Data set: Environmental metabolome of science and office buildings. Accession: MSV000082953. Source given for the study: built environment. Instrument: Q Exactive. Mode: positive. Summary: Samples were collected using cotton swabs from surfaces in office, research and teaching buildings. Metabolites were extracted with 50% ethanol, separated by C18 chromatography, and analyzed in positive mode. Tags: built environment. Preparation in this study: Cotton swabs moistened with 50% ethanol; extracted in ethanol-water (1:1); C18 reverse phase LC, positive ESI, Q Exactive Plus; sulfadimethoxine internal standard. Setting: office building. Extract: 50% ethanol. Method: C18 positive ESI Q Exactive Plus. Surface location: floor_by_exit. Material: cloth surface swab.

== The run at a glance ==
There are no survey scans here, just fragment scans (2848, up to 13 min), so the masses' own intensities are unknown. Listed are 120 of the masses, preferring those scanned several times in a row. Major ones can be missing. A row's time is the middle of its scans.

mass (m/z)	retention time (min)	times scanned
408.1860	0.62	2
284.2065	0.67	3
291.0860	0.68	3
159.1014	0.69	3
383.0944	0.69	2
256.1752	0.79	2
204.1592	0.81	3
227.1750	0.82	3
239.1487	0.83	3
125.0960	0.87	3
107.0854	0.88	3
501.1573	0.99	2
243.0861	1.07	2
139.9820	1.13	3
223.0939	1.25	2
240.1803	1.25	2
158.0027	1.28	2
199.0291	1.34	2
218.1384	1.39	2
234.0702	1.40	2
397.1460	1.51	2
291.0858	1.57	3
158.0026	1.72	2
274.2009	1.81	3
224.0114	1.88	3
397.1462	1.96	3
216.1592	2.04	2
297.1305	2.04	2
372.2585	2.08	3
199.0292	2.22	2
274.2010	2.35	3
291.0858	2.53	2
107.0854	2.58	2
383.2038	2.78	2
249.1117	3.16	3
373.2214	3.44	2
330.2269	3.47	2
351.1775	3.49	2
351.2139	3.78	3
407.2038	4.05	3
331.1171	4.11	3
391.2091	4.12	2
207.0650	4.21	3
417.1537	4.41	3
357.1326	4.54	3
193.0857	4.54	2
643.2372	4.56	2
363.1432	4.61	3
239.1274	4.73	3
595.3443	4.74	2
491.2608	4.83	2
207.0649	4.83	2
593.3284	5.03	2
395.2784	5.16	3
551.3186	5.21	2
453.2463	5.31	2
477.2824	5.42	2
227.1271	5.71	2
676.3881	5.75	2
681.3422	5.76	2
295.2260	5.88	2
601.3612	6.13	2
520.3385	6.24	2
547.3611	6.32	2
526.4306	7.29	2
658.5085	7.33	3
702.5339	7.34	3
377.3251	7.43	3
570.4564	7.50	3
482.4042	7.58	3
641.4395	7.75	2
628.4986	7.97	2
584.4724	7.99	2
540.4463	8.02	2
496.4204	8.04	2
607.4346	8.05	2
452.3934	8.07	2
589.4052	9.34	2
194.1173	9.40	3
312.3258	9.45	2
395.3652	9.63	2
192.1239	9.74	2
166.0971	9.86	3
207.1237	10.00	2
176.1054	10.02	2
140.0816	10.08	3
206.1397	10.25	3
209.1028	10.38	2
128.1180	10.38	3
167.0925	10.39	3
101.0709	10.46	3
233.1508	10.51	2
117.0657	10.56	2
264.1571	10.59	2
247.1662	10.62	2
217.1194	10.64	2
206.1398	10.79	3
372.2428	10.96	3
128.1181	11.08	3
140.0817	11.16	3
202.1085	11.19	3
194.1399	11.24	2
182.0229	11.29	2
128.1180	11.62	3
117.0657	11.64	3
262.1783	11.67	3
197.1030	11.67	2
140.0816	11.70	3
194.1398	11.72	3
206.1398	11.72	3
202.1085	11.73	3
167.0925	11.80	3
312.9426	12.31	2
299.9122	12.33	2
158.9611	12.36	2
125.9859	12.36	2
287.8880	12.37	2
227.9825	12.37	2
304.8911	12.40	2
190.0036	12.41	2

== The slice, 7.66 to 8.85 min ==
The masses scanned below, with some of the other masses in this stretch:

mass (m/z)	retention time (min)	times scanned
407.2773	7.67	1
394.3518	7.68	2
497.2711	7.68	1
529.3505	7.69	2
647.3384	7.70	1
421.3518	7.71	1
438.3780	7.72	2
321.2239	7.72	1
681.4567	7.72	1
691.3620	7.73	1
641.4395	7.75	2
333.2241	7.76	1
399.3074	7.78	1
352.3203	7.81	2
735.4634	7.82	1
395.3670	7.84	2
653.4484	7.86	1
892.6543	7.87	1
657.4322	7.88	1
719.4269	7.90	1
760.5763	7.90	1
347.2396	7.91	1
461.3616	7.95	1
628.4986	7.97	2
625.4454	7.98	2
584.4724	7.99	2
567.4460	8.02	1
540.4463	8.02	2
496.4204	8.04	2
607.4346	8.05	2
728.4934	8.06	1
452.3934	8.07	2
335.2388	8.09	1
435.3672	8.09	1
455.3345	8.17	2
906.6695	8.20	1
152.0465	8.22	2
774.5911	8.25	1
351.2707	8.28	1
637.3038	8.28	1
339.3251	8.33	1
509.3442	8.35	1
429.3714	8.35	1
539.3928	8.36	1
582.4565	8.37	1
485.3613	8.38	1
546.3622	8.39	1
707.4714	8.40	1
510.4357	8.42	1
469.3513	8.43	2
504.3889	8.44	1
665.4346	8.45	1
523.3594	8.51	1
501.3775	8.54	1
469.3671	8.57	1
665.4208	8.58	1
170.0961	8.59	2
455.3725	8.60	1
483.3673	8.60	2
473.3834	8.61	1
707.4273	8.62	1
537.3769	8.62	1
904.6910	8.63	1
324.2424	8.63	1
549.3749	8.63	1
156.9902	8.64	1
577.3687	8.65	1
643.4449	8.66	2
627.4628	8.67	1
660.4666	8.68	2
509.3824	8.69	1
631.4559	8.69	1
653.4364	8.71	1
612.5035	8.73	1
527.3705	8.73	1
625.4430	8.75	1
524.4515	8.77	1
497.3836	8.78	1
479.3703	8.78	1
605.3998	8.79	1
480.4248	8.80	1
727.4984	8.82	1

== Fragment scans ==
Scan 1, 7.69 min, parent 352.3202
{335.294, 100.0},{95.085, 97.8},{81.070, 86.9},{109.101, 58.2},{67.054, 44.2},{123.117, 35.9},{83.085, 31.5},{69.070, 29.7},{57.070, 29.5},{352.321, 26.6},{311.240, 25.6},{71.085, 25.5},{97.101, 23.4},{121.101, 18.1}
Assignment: Mass differences fit NH3 to 335.294. A weak lead: FA 22:3, C22H38O2, [M+NH4]+.

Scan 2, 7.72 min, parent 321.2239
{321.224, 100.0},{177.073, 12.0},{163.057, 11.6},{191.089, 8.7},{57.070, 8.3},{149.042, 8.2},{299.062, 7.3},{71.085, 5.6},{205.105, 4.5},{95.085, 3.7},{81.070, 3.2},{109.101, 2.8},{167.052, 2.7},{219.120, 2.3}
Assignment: By mass alone: 109.101 C8H13+, 95.085 C7H11+, 81.070 C6H9+, 71.085 C5H11+, 57.070 C4H9+. Formula: undetermined. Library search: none.

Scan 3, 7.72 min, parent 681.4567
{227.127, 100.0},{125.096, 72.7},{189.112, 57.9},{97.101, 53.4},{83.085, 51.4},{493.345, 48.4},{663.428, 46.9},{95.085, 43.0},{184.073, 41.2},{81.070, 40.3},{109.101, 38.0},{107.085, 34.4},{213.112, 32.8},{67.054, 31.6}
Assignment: By mass alone: 125.096 C8H13O+, 97.101 C7H13+, 95.085 C7H11+, 83.085 C6H11+, 81.070 C6H9+. Formula: undetermined. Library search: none.

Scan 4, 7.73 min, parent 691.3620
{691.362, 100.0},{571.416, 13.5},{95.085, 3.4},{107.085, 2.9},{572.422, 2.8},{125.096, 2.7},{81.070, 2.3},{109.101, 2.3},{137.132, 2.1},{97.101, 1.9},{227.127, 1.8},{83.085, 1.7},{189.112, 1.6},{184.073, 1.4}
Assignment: By mass alone: 125.096 C8H13O+, 109.101 C8H13+, 107.085 C8H11+, 95.085 C7H11+, 81.070 C6H9+. Formula: undetermined. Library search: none.

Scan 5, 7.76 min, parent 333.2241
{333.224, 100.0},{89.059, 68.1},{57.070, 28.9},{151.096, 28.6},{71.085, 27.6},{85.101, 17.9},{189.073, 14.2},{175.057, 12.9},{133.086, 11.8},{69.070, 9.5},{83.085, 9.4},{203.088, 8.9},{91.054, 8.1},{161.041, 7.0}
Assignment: By mass alone: 151.096 C6H15O4+, 89.059 C4H9O2+, 85.101 C6H13+, 71.085 C5H11+, 57.070 C4H9+. Often a marker: 89.059 (polyethylene glycol unit); isomers are possible. Formula: undetermined. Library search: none.

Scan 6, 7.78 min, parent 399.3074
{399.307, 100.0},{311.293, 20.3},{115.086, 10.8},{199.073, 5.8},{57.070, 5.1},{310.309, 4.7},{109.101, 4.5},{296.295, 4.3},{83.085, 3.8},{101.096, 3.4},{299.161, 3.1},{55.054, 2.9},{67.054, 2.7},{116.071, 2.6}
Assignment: C21H44NaO5+; most likely C21H44O5 as [M+Na]+. No structure assigned. This ion alone may not settle the call.

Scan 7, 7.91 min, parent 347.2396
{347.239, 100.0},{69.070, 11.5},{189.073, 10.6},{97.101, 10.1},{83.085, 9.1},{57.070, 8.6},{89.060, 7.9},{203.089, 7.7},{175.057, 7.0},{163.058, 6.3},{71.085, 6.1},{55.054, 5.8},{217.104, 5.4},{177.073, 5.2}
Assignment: By mass alone: 97.101 C7H13+, 83.085 C6H11+, 69.070 C5H9+, 57.070 C4H9+. Formula candidates: C22H35OS+ 0.55. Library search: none.

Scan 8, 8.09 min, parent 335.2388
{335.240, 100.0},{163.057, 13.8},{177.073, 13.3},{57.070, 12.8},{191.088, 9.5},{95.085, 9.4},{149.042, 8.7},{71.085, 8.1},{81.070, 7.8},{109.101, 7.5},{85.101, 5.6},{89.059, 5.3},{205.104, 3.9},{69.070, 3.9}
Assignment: By mass alone: 109.101 C8H13+, 95.085 C7H11+, 81.070 C6H9+, 71.085 C5H11+, 57.070 C4H9+. Formula: undetermined. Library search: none.

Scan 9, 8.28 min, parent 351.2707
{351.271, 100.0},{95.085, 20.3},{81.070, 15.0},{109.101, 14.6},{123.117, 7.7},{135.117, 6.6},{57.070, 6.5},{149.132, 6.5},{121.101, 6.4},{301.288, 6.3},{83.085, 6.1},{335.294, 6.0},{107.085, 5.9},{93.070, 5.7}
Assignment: By mass alone: 135.117 C10H15+, 123.117 C9H15+, 109.101 C8H13+, 95.085 C7H11+, 81.070 C6H9+. Formula candidates: C22H39OS+ 0.36. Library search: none.

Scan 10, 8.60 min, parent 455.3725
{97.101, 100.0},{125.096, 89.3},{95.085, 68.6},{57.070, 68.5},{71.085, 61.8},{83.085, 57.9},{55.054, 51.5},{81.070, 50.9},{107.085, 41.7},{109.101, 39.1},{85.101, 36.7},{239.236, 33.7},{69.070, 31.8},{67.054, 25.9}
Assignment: By mass alone: 125.096 C8H13O+, 97.101 C7H13+, 95.085 C7H11+, 71.085 C5H11+, 57.070 C4H9+. Formula candidates: C27H51O5+ 0.90. If right, neutral C27H50O5, [M+H]+. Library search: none.

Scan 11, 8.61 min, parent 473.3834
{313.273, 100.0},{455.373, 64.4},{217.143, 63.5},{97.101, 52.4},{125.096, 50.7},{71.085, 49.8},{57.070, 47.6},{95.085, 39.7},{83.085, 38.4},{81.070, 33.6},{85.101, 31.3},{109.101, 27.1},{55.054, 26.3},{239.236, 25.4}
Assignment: Mass differences fit H2O to 455.373. Best ion formula, uncertain: C27H53O6+.

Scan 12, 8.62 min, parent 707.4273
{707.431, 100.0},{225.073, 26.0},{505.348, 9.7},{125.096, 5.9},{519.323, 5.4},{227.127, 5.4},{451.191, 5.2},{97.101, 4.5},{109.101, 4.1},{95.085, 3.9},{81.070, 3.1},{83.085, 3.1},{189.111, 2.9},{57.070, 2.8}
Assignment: By mass alone: 125.096 C8H13O+, 109.101 C8H13+, 97.101 C7H13+, 95.085 C7H11+, 81.070 C6H9+. Formula: undetermined. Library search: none.

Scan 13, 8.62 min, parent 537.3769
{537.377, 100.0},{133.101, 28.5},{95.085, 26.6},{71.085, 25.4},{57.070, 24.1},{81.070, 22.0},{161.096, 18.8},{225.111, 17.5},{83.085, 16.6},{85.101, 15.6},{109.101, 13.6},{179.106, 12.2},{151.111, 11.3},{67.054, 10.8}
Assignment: Best ion formula, uncertain: C29H54NaO7+.

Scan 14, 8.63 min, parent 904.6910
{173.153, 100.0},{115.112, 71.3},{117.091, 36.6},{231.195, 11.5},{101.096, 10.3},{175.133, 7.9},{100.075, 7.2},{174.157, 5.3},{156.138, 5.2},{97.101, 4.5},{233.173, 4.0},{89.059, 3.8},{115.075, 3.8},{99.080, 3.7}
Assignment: Best ion formula, uncertain: C46H98NO15+.
Candidates for C46H94O15 [M+NH4]+, with the chance of each: CCCCOCC(C)OCC(C)OCC(C)OCC(C)OCC(C)OCC(C)OCC(C)OCC(C)OCC(C)OCC(C)OCC(C)OCC(C)OCC(C)OCC(C)O (43%); CCCCOC(C)COC(C)COC(C)COC(C)COC(C)COC(C)COC(C)COC(C)COC(C)COC(C)COC(C)COC(C)COC(C)COC(C)CO (9%); something else (48%)

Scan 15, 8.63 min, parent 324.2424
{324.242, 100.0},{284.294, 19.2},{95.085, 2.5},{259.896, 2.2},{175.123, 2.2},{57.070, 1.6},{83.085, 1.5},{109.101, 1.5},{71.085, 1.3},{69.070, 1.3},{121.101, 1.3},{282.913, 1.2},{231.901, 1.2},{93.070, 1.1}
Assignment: Best ion formula, uncertain: C21H30N3+.

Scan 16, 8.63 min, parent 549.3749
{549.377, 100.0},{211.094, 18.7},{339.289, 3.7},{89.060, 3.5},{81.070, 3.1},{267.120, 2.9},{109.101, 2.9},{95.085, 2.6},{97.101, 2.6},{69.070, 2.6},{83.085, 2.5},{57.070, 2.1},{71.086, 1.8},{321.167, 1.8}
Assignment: Best ion formula, uncertain: C30H54NaO7+.

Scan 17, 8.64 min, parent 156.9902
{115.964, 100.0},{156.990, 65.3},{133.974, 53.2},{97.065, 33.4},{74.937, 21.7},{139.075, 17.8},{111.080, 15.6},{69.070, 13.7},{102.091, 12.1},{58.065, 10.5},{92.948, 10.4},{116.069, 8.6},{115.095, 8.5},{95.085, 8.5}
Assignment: Formula: undetermined. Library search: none.

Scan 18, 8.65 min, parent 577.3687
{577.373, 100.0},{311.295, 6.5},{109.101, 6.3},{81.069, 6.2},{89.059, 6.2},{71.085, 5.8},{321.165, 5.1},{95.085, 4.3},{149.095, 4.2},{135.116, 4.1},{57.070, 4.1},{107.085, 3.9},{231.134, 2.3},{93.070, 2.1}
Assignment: Best ion formula, uncertain: C31H54NaO8+. This ion alone may not settle the call.

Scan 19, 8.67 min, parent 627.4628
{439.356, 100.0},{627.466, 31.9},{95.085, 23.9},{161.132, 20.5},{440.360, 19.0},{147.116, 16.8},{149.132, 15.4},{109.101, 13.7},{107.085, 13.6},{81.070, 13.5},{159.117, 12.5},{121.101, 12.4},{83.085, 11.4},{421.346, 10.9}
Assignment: C39H63O6+; most likely C39H62O6 as [M+H]+. No structure assigned. This scan alone may not settle the call.
Candidates for C39H62O6 [M+H]+, with the chance of each: C=C(C)C1CCC2(C(=O)OCC)CCC3(C)C(CCC4C5(C)CCC(OC(=O)CC(C)(C)CC(=O)O)C(C)(C)C5CCC43C)C12 (6%); C=C(C)C1CCC2(C(=O)OCCC)CCC3(C)C(CCC4C5(C)CCC(OC(=O)CC(C)(C)C(=O)O)C(C)(C)C5CCC43C)C12 (5%); CC1(C)CCC2(C(=O)O)CCC3(C)C(=CCC4C5(C)CCC(OC(=O)CCCCCCCC(=O)O)C(C)(C)C5CCC43C)C2C1 (in silico) (3%); something else (86%)

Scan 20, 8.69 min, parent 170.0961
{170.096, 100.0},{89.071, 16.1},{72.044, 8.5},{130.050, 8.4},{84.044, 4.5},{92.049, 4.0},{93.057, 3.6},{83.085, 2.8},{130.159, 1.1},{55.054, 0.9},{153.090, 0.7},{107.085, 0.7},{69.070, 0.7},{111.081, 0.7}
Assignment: Mass differences fit C6H6 to 92.049. The ion is C12H12N+.

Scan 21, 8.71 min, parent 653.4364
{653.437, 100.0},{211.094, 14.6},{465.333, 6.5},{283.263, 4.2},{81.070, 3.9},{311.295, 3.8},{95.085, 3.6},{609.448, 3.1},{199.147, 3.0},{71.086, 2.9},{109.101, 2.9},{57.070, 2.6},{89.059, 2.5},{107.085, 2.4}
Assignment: C38H62NaO7+; most likely C38H62O7 as [M+Na]+. No structure assigned. This ion alone may not settle the call.

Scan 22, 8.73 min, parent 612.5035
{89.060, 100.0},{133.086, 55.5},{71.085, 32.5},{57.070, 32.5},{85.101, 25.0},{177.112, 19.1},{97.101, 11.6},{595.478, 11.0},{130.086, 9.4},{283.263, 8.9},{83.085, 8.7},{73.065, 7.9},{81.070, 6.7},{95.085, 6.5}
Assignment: Mass differences fit NH3 to 595.478. [M+NH4]+ of C32H66O9; a weak lead is CCCCCCCCCCCCCCCCOCCOCCOCCOCCOCCOCCOCCOCCO or something close to it. Likely class: Organooxygen compounds.

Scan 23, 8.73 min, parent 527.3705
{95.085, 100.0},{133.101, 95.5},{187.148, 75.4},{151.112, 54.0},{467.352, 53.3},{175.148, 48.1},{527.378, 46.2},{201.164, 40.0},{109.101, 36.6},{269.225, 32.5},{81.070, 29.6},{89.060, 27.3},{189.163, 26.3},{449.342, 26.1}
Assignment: Best ion formula, uncertain: C33H51O5+. This scan alone may not settle the call.

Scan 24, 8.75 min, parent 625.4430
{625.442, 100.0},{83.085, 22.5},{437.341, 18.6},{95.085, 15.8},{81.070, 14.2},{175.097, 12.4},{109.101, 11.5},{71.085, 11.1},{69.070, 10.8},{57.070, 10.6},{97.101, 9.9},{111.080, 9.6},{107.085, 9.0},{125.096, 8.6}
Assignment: By mass alone: 109.101 C8H13+, 95.085 C7H11+, 83.085 C6H11+, 81.070 C6H9+, 71.085 C5H11+. Formula candidates: C39H61O6+ 0.18. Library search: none.

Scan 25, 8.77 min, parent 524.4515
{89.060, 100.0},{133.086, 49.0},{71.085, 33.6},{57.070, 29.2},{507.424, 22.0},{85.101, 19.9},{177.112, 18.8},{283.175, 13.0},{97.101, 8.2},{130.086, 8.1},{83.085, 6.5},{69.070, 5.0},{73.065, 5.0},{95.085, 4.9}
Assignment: Mass differences fit NH3 to 507.424. [M+NH4]+ of C28H58O7; a weak lead is CCCCCCCCCCCCCCCCOCCOCCOCCOCCOCCOCCO or something close to it.

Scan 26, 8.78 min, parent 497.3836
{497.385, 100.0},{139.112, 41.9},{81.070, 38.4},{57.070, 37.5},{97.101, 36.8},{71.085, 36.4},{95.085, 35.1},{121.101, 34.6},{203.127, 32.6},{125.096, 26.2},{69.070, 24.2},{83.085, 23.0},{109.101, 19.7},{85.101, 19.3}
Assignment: By mass alone: 139.112 C9H15O+, 97.101 C7H13+, 81.070 C6H9+, 71.085 C5H11+, 57.070 C4H9+. Formula candidates: C29H53O6+ 0.74. If right, neutral C29H52O6, [M+H]+. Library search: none.

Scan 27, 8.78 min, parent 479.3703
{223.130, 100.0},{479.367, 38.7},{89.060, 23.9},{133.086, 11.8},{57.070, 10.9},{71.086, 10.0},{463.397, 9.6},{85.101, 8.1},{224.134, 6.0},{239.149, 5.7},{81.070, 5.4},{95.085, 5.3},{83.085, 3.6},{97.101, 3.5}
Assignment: Best ion formula, uncertain: C27H52NaO5+.

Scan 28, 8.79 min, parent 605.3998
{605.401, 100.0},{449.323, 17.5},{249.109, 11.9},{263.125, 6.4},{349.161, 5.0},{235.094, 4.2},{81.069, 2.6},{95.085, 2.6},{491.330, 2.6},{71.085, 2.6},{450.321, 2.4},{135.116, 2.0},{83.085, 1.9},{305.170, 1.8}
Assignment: Best ion formula, uncertain: C33H58NaO8+.

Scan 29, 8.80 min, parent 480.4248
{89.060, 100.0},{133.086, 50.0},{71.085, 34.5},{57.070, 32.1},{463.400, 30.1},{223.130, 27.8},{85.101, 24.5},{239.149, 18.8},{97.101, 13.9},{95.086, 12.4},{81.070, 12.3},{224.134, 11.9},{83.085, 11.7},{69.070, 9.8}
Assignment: [M+NH4]+ of C26H54O6; a weak lead is 2-[2-[2-[2-(2-hexadecoxyethoxy)ethoxy]ethoxy]ethoxy]ethanol, CCCCCCCCCCCCCCCCOCCOCCOCCOCCOCCO or something close to it.
Candidates for C26H54O6 [M+NH4]+, with the chance of each: 2-[2-[2-[2-(2-hexadecoxyethoxy)ethoxy]ethoxy]ethoxy]ethanol, CCCCCCCCCCCCCCCCOCCOCCOCCOCCOCCO (25%); something else (75%)

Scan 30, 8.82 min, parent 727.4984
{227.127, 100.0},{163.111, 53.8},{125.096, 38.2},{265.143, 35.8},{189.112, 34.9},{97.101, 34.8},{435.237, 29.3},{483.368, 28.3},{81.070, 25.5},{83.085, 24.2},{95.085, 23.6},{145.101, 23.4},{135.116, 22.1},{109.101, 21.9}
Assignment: Best ion formula, uncertain: C40H71O11+.

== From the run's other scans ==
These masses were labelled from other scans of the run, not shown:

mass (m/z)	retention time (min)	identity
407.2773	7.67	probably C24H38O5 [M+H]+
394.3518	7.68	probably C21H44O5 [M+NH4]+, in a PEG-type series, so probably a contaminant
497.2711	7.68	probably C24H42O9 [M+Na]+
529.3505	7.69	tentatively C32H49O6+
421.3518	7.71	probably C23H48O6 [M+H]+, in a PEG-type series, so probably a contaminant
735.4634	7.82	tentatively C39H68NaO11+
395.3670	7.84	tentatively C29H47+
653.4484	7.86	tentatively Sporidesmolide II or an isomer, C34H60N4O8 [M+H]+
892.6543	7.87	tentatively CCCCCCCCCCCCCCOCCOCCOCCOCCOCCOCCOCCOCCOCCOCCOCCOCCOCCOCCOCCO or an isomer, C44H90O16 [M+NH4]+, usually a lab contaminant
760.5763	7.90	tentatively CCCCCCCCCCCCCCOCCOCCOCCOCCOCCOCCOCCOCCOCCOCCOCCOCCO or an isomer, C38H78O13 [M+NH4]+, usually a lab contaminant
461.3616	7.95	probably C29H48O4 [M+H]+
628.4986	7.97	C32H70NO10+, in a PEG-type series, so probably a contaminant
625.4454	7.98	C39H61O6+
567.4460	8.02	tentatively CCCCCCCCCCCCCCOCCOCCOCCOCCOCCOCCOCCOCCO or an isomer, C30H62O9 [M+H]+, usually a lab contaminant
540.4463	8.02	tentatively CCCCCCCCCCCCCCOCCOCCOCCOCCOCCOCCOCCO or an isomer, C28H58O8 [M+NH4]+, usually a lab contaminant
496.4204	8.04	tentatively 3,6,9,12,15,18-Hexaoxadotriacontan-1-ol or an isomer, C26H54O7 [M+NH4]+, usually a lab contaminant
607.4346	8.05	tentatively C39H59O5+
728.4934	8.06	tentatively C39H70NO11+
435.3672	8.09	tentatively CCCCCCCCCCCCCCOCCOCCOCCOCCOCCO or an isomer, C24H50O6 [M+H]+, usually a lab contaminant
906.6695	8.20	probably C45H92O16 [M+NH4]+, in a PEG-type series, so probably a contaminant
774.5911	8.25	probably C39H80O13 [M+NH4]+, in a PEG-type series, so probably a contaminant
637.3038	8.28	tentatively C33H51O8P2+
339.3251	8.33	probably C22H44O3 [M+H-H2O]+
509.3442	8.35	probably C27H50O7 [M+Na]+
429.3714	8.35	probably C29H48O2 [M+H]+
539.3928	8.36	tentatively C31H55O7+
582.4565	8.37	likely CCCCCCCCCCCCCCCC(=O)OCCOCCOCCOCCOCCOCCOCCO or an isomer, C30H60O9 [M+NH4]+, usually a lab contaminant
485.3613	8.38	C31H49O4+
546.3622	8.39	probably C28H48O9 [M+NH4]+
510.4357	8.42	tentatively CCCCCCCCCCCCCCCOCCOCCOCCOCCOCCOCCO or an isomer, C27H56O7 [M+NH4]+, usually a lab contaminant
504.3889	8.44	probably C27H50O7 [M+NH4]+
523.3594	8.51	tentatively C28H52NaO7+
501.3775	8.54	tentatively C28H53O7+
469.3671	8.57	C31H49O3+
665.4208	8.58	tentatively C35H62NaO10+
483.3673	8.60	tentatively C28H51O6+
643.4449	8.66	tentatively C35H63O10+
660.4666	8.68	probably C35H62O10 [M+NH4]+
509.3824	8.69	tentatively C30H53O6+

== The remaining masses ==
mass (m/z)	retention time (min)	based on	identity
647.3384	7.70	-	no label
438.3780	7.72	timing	probably [M+NH4]+ of the molecule that gives 421.3518 (C23H48O6), in a PEG-type series, so probably a contaminant
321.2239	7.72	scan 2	no label
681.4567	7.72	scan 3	no label
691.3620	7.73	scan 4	no label
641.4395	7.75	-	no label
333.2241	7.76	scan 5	no label
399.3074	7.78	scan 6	probably C21H44O5 [M+Na]+
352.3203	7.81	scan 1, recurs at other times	tentatively FA 22:3, C22H38O2 [M+NH4]+ (perhaps background, or a peak's tail)
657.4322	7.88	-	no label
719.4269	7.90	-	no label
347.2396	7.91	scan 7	no label
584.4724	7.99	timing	probably [M+NH4]+ of the molecule that gives 567.4460 (tentatively CCCCCCCCCCCCCCOCCOCCOCCOCCOCCOCCOCCOCCO or an isomer), usually a lab contaminant
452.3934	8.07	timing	probably [M+NH4]+ of the molecule that gives 435.3672 (tentatively CCCCCCCCCCCCCCOCCOCCOCCOCCOCCO or an isomer), usually a lab contaminant
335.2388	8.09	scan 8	no label
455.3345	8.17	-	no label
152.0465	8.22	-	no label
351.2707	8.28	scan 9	no label
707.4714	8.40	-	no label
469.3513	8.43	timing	probably [M+H-H2O]+ of the molecule that gives 504.3889 (C27H50O7)
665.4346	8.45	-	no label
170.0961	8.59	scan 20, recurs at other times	probably C12H12N+ (perhaps background, or a peak's tail)
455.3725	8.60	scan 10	no label
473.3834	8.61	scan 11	tentatively C27H53O6+
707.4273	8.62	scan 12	no label
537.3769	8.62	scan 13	tentatively C29H54NaO7+
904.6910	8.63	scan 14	tentatively C46H98NO15+
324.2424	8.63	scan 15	tentatively C21H30N3+
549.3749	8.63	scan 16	tentatively C30H54NaO7+
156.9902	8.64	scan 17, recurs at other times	no label (perhaps background, or a peak's tail)
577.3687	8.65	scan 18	tentatively C31H54NaO8+
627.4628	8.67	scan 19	probably C39H62O6 [M+H]+
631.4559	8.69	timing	probably [M+H]+ of the molecule that gives 653.4364 (C38H62O7)
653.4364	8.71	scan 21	probably C38H62O7 [M+Na]+
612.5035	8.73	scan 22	tentatively CCCCCCCCCCCCCCCCOCCOCCOCCOCCOCCOCCOCCOCCO or an isomer, C32H66O9 [M+NH4]+, usually a lab contaminant
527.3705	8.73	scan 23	tentatively C33H51O5+
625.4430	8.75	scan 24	no label
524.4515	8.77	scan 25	tentatively CCCCCCCCCCCCCCCCOCCOCCOCCOCCOCCOCCO or an isomer, C28H58O7 [M+NH4]+, usually a lab contaminant
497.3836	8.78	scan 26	no label
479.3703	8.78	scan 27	tentatively C27H52NaO5+
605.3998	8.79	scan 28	tentatively C33H58NaO8+
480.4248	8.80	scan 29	tentatively 2-[2-[2-[2-(2-hexadecoxyethoxy)ethoxy]ethoxy]ethoxy]ethanol or an isomer, C26H54O6 [M+NH4]+, usually a lab contaminant
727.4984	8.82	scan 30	tentatively C40H71O11+

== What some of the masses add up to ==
- At 7.71 min, 2 masses probably come from one molecule, C23H48O6, in a PEG-type series, so probably a contaminant: 421.3518 [M+H]+ and 438.3780 [M+NH4]+.
- At 8.02 min, 2 masses probably come from one molecule, tentatively CCCCCCCCCCCCCCOCCOCCOCCOCCOCCOCCOCCOCCO or an isomer (C30H62O9), usually a lab contaminant: 567.4460 [M+H]+ and 584.4724 [M+NH4]+.
- At 8.09 min, 2 masses probably come from one molecule, tentatively CCCCCCCCCCCCCCOCCOCCOCCOCCOCCO or an isomer (C24H50O6), usually a lab contaminant: 435.3672 [M+H]+ and 452.3934 [M+NH4]+.
- At 8.44 min, 2 masses probably come from one molecule, C27H50O7: 504.3889 [M+NH4]+ and 469.3513 [M+H-H2O]+.
- At 8.71 min, 2 masses probably come from one molecule, C38H62O7: 653.4364 [M+Na]+ and 631.4559 [M+H]+.